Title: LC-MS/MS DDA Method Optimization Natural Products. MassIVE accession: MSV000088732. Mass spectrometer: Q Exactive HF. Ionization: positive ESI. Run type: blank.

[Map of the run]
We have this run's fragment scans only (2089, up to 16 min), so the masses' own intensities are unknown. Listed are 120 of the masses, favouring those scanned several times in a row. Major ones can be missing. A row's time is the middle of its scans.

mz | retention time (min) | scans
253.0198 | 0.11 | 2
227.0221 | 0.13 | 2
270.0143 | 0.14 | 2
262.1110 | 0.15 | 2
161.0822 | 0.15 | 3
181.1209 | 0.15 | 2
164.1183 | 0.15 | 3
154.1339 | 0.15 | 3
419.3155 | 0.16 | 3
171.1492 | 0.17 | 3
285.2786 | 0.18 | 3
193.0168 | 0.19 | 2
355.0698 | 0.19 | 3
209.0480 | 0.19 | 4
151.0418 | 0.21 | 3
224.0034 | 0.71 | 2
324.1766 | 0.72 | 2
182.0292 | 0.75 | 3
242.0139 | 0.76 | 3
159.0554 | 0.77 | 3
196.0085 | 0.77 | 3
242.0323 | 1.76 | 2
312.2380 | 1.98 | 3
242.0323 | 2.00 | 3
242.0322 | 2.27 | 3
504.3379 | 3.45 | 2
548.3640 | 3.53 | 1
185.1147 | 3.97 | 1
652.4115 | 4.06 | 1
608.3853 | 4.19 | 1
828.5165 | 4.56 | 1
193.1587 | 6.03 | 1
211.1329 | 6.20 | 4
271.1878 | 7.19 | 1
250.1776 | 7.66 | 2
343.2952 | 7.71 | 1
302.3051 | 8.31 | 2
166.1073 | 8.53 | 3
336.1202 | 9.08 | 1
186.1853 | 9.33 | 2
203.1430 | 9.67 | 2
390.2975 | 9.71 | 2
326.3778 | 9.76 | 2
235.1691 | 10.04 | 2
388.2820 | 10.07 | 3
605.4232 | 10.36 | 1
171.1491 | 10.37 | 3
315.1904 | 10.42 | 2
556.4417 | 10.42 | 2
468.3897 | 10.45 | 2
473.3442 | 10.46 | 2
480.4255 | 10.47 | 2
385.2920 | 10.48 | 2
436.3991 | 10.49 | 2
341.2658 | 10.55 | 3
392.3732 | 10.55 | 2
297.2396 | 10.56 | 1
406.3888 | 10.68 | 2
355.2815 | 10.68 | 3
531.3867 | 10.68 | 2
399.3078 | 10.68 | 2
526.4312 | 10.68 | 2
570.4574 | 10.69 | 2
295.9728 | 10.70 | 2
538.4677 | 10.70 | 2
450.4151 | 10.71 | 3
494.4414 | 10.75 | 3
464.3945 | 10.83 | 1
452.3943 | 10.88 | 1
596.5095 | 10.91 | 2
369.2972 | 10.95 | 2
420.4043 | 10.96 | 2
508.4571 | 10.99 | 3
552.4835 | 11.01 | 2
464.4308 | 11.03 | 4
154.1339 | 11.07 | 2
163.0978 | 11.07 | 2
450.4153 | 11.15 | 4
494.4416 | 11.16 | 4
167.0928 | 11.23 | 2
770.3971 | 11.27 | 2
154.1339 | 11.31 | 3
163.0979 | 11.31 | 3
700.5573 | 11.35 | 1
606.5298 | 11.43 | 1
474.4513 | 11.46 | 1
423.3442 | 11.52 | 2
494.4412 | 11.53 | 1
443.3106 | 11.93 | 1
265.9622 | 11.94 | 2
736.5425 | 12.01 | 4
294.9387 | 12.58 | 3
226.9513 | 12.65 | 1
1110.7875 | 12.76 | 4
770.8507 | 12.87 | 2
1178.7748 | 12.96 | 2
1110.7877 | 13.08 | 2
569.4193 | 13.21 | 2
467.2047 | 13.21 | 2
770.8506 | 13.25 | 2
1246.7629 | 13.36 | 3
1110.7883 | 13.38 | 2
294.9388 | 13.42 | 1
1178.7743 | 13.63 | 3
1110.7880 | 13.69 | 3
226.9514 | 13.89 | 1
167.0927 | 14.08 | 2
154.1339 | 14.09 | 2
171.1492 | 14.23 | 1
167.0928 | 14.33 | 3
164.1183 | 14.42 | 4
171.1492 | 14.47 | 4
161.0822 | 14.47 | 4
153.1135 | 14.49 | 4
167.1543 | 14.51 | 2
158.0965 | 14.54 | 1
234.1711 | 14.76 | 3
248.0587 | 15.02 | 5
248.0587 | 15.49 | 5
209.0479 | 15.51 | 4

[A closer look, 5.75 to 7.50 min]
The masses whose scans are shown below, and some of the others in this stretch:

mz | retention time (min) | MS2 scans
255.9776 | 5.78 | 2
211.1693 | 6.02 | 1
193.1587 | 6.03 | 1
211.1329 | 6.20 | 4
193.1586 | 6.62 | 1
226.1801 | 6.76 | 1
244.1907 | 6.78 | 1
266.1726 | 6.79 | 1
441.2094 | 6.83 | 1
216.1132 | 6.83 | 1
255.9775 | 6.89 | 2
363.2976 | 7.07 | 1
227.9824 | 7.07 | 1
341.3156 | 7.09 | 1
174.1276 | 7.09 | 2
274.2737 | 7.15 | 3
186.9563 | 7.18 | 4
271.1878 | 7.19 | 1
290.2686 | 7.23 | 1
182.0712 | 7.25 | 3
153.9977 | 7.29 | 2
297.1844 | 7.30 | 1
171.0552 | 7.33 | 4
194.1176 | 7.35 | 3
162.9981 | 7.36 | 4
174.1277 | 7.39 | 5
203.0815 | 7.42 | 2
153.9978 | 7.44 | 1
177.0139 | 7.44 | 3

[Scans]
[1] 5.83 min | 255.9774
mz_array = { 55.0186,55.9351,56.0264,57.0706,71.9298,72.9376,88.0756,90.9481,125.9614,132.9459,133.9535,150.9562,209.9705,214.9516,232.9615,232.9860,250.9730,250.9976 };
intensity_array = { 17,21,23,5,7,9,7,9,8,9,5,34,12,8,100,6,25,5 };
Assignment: Reads as inorganic or metal-containing ion.

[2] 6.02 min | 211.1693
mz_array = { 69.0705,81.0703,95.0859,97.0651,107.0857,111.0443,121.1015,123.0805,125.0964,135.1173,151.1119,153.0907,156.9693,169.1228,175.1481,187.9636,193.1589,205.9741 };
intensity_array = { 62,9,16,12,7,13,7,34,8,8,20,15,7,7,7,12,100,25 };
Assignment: Ion C13H23O2+, likely [M+H]+ of C13H22O2; structure open.
Peak formulas, by exact mass: m/z 193.1589 C13H21O+; m/z 175.1481 C13H19+; m/z 169.1228 C10H17O2+; m/z 153.0907 C9H13O2+; m/z 151.1119 C10H15O+; m/z 135.1173 C10H15+; m/z 125.0964 C8H13O+; m/z 123.0805 C8H11O+; m/z 121.1015 C9H13+; m/z 111.0443 C6H7O2+; m/z 107.0857 C8H11+; m/z 97.0651 C6H9O+; m/z 95.0859 C7H11+; m/z 81.0703 C6H9+; m/z 69.0705 C5H9+
Structure candidates for C13H22O2 [M+H]+, most likely first: 0.10 Neryl propionate, CCC(=O)OCC=C(C)CCC=C(C)C; 0.90 not listed

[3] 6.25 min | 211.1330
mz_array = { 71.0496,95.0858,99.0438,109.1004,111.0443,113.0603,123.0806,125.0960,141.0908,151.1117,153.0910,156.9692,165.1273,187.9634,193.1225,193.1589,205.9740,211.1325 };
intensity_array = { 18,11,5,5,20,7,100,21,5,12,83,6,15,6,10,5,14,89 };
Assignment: The ion is C12H19O3+.
Peak formulas, by exact mass: m/z 211.1325 C12H19O3+ precursor; m/z 193.1225 C12H17O2+; m/z 165.1273 C11H17O+; m/z 153.0910 C9H13O2+; m/z 151.1117 C10H15O+; m/z 141.0908 C8H13O2+; m/z 125.0960 C8H13O+; m/z 123.0806 C8H11O+; m/z 113.0603 C6H9O2+; m/z 111.0443 C6H7O2+; m/z 109.1004 C8H13+; m/z 99.0438 C5H7O2+; m/z 95.0858 C7H11+; m/z 71.0496 C4H7O+

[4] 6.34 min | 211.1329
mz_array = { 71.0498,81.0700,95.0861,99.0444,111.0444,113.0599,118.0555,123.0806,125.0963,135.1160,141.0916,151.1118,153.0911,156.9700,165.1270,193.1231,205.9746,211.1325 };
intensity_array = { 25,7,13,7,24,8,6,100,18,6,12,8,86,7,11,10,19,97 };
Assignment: The ion is C12H19O3+.
Peak formulas, by exact mass: m/z 211.1325 C12H19O3+ precursor; m/z 193.1231 C12H17O2+; m/z 165.1270 C11H17O+; m/z 153.0911 C9H13O2+; m/z 151.1118 C10H15O+; m/z 141.0916 C8H13O2+; m/z 135.1160 C10H15+; m/z 125.0963 C8H13O+; m/z 123.0806 C8H11O+; m/z 113.0599 C6H9O2+; m/z 111.0444 C6H7O2+; m/z 99.0444 C5H7O2+; m/z 95.0861 C7H11+; m/z 81.0700 C6H9+; m/z 71.0498 C4H7O+

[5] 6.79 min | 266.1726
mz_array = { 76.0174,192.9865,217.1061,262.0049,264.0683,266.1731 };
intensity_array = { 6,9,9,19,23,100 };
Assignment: The ion is C13H25NNaO3+. Another ion of the same compound would help confirm this.

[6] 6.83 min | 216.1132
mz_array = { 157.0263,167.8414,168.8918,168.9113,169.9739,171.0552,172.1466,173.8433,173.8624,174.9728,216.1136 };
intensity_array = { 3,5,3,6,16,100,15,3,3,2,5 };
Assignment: Ion C12H14N3O+, likely [M+H]+ of C12H13N3O; structure open.
Peak formulas, by exact mass: m/z 216.1136 C12H14N3O+ precursor; m/z 171.0552 C10H7N2O+

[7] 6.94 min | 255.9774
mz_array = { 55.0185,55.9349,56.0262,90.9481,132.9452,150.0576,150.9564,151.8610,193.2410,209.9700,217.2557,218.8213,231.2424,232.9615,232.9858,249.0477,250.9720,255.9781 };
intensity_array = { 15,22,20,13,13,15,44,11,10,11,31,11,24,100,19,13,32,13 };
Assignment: Reads as inorganic or metal-containing ion.

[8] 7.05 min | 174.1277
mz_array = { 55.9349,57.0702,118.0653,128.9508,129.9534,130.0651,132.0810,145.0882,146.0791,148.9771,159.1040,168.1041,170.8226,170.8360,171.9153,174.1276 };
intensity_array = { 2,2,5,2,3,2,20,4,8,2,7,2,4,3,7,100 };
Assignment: Ion C12H16N+, likely [M+H]+ of C12H15N; structure open.
Peak formulas, by exact mass: m/z 174.1276 C12H16N+ precursor; m/z 159.1040 C11H13N+•; m/z 145.0882 C10H11N+•; m/z 132.0810 C9H10N+; m/z 130.0651 C9H8N+; m/z 118.0653 C8H8N+; m/z 57.0702 C4H9+

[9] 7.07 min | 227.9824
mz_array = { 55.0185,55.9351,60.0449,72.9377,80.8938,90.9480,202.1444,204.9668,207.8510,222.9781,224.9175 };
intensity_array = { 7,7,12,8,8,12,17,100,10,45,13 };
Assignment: Reads as inorganic or metal-containing ion.

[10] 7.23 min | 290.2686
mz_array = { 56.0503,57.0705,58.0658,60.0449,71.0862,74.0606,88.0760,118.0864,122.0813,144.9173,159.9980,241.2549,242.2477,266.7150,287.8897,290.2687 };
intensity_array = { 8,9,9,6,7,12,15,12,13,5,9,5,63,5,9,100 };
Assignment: Ion C16H36NO3+, likely [M+H]+ of C16H35NO3; structure open.
Peak formulas, by exact mass: m/z 290.2687 C16H36NO3+ precursor; m/z 242.2477 C15H32NO+; m/z 122.0813 C4H12NO3+; m/z 118.0864 C5H12NO2+; m/z 88.0760 C4H10NO+; m/z 74.0606 C3H8NO+; m/z 71.0862 C5H11+; m/z 60.0449 C2H6NO+; m/z 58.0658 C3H8N+; m/z 57.0705 C4H9+; m/z 56.0503 C3H6N+
Structure candidates for C16H35NO3 [M+H]+, most likely first: 0.49 N,N-bis(2-hydroxyethyl)dodecan-1-amine oxide, CCCCCCCCCCCC[N+]([O-])(CCO)CCO; 0.51 not listed

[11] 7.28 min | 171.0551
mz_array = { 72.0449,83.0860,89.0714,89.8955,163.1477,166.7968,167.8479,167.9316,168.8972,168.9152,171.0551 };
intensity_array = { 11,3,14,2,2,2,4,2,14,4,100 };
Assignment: No annotation.

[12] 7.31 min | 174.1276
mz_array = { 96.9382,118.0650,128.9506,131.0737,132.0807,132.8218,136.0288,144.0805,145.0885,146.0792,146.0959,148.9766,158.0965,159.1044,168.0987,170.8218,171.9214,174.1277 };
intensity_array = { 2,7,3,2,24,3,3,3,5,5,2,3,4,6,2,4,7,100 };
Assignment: [M+H]+ of C12H15N, probably 2,2,4-Trimethyl-1,2-dihydroquinoline, CC1=CC(C)(C)Nc2ccccc21.
Peak formulas, by exact mass: m/z 174.1277 C12H16N+ precursor; m/z 159.1044 C11H13N+•; m/z 158.0965 C11H12N+; m/z 146.0959 C10H12N+; m/z 145.0885 C10H11N+•; m/z 144.0805 C10H10N+; m/z 132.0807 C9H10N+; m/z 118.0650 C8H8N+
Structure candidates for C12H15N [M+H]+, most likely first: 0.86 2,2,4-Trimethyl-1,2-dihydroquinoline, CC1=CC(C)(C)Nc2ccccc21; 0.14 not listed

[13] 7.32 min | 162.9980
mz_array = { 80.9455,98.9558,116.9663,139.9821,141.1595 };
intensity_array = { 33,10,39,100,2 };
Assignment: Reads as inorganic or metal-containing ion.

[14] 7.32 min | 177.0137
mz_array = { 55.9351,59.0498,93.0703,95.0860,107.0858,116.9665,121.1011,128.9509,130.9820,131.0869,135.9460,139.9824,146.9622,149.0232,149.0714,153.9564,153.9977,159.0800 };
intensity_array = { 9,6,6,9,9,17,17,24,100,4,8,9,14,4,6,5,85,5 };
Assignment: Reads as inorganic or metal-containing ion. This scan alone may not settle the call.

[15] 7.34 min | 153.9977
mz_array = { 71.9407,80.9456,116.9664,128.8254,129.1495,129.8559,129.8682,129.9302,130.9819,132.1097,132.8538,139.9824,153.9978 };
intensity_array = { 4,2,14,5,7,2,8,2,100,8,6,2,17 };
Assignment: Reads as inorganic or metal-containing ion.

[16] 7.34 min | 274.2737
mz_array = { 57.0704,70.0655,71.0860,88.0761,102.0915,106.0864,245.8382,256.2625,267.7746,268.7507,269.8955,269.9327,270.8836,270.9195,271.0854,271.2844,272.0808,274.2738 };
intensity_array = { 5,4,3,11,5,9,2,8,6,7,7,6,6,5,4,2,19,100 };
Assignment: The ion is C16H36NO2+.

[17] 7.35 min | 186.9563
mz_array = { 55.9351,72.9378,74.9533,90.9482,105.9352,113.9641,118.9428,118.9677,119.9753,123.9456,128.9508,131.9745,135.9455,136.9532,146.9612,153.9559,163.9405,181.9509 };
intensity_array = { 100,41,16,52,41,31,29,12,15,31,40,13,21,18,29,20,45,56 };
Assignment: Reads as inorganic or metal-containing ion.

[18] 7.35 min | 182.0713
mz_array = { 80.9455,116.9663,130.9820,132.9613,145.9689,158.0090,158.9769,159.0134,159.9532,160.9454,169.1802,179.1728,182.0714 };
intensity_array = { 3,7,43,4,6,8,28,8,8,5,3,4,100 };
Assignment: Reads as inorganic or metal-containing ion. This scan alone may not settle the call.

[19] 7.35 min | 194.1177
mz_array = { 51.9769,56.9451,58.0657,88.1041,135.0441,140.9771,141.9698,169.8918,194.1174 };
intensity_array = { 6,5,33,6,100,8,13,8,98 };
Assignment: Ion C11H16NO2+, likely [M+H]+ of C11H15NO2; structure open. This scan alone may not settle the call.
Peak formulas, by exact mass: m/z 194.1174 C11H16NO2+ precursor; m/z 135.0441 C8H7O2+; m/z 58.0657 C3H8N+
Structure candidates for C11H15NO2 [M+H]+, most likely first: 0.12 1,3-Benzodioxolylbutanamine, CCC(N)Cc1ccc2c(c1)OCO2; 0.88 not listed

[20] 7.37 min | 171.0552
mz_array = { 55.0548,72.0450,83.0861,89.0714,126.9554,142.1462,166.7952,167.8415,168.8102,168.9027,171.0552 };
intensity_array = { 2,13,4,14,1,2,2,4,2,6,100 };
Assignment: Unassigned.

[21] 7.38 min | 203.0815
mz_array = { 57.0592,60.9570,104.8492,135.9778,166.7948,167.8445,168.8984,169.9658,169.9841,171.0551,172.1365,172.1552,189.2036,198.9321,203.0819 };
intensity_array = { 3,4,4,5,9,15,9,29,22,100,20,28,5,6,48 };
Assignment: The ion is C11H11N2O2+. This scan alone may not settle the call.

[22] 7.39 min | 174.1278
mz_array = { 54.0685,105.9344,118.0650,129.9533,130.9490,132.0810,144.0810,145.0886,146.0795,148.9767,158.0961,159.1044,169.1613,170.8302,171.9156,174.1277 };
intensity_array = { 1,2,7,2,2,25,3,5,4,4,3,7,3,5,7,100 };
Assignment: [M+H]+ of C12H15N, probably 2,2,4-Trimethyl-1,2-dihydroquinoline, CC1=CC(C)(C)Nc2ccccc21.
Peak formulas, by exact mass: m/z 174.1277 C12H16N+ precursor; m/z 159.1044 C11H13N+•; m/z 158.0961 C11H12N+; m/z 145.0886 C10H11N+•; m/z 144.0810 C10H10N+; m/z 132.0810 C9H10N+; m/z 118.0650 C8H8N+
Structure candidates for C12H15N [M+H]+, most likely first: 0.87 2,2,4-Trimethyl-1,2-dihydroquinoline, CC1=CC(C)(C)Nc2ccccc21; 0.13 not listed

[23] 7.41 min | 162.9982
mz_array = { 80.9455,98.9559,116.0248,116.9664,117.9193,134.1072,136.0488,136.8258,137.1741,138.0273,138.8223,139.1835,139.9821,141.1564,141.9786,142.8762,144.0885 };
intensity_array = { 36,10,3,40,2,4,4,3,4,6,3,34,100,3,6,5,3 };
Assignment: Reads as inorganic or metal-containing ion.

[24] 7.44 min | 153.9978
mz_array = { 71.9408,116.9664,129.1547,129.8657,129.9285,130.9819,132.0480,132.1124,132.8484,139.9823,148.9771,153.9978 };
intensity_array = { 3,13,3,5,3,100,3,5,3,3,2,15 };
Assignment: Reads as inorganic or metal-containing ion.

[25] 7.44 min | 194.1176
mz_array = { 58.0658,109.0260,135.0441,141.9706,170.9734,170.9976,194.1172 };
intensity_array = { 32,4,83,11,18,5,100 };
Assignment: Tentatively (4-carboxyphenyl)methyl-trimethylazanium, C[N+](C)(C)Cc1ccc(C(=O)O)cc1 (C11H16NO2, [M]+).
Peak formulas, by exact mass: m/z 194.1172 C11H16NO2+ precursor; m/z 135.0441 C8H7O2+; m/z 58.0658 C3H8N+
Structure candidates for C11H16NO2 [M]+, most likely first: 0.55 (4-carboxyphenyl)methyl-trimethylazanium, C[N+](C)(C)Cc1ccc(C(=O)O)cc1; 0.06 (3-carboxyphenyl)methyl-trimethylazanium, C[N+](C)(C)Cc1cccc(C(=O)O)c1; 0.39 not listed

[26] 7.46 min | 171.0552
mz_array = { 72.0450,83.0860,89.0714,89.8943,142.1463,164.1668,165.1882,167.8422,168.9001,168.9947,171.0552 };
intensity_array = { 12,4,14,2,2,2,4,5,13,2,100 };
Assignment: The ion is C10H7N2O+. Possibly formed in the source.

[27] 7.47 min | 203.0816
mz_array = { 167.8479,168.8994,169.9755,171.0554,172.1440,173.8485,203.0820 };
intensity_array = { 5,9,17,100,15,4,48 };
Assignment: Ion C11H11N2O2+, likely [M+H]+ of C11H10N2O2; structure open.
Peak formulas, by exact mass: m/z 203.0820 C11H11N2O2+ precursor; m/z 171.0554 C10H7N2O+

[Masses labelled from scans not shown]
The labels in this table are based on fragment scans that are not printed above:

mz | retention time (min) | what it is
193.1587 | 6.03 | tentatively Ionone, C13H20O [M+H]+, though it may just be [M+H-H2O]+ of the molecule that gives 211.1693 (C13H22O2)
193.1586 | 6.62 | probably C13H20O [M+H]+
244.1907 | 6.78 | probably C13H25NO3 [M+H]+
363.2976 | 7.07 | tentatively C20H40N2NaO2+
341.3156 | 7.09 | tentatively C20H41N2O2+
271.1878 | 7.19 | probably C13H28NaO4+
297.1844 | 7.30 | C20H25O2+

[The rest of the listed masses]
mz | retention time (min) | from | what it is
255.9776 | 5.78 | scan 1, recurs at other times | probably an inorganic or metal-containing ion (perhaps background, or a peak's tail)
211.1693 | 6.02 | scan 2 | probably C13H22O2 [M+H]+
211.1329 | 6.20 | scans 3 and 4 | C12H19O3+
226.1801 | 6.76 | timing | probably [M+H-H2O]+ of the molecule that gives 244.1907 (C13H25NO3)
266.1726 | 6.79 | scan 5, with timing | probably [M+Na]+ of the molecule that gives 244.1907 (C13H25NO3)
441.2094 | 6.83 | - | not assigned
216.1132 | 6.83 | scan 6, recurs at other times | probably C12H13N3O [M+H]+ (perhaps background, or a peak's tail)
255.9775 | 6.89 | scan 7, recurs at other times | probably an inorganic or metal-containing ion (perhaps background, or a peak's tail)
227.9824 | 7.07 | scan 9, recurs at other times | probably an inorganic or metal-containing ion (perhaps background, or a peak's tail)
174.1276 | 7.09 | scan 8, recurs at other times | probably C12H15N [M+H]+ (perhaps background, or a peak's tail)
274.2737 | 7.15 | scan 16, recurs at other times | probably C16H36NO2+ (perhaps background, or a peak's tail)
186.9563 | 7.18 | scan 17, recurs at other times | probably an inorganic or metal-containing ion (perhaps background, or a peak's tail)
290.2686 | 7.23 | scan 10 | probably C16H35NO3 [M+H]+
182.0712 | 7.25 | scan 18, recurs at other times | probably an inorganic or metal-containing ion (perhaps background, or a peak's tail)
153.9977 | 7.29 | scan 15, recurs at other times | probably an inorganic or metal-containing ion (perhaps background, or a peak's tail)
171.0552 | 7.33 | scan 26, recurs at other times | probably C10H7N2O+ (perhaps background, or a peak's tail)
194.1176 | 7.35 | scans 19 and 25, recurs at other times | tentatively (4-carboxyphenyl)methyl-trimethylazanium, C11H16NO2 [M]+, usually a lab contaminant (perhaps background, or a peak's tail)
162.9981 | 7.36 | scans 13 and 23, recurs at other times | probably an inorganic or metal-containing ion (perhaps background, or a peak's tail)
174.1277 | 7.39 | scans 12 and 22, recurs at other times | likely 2,2,4-Trimethyl-1,2-dihydroquinoline, C12H15N [M+H]+, usually a lab contaminant (perhaps background, or a peak's tail)
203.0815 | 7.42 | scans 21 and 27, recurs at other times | probably C11H10N2O2 [M+H]+ (perhaps background, or a peak's tail)
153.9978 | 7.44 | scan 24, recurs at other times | probably an inorganic or metal-containing ion (perhaps background, or a peak's tail)
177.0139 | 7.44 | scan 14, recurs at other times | probably an inorganic or metal-containing ion (perhaps background, or a peak's tail)

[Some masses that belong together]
- At 6.78 min, 3 masses probably come from one molecule, C13H25NO3: 244.1907 [M+H]+, 266.1726 [M+Na]+ and 226.1801 [M+H-H2O]+.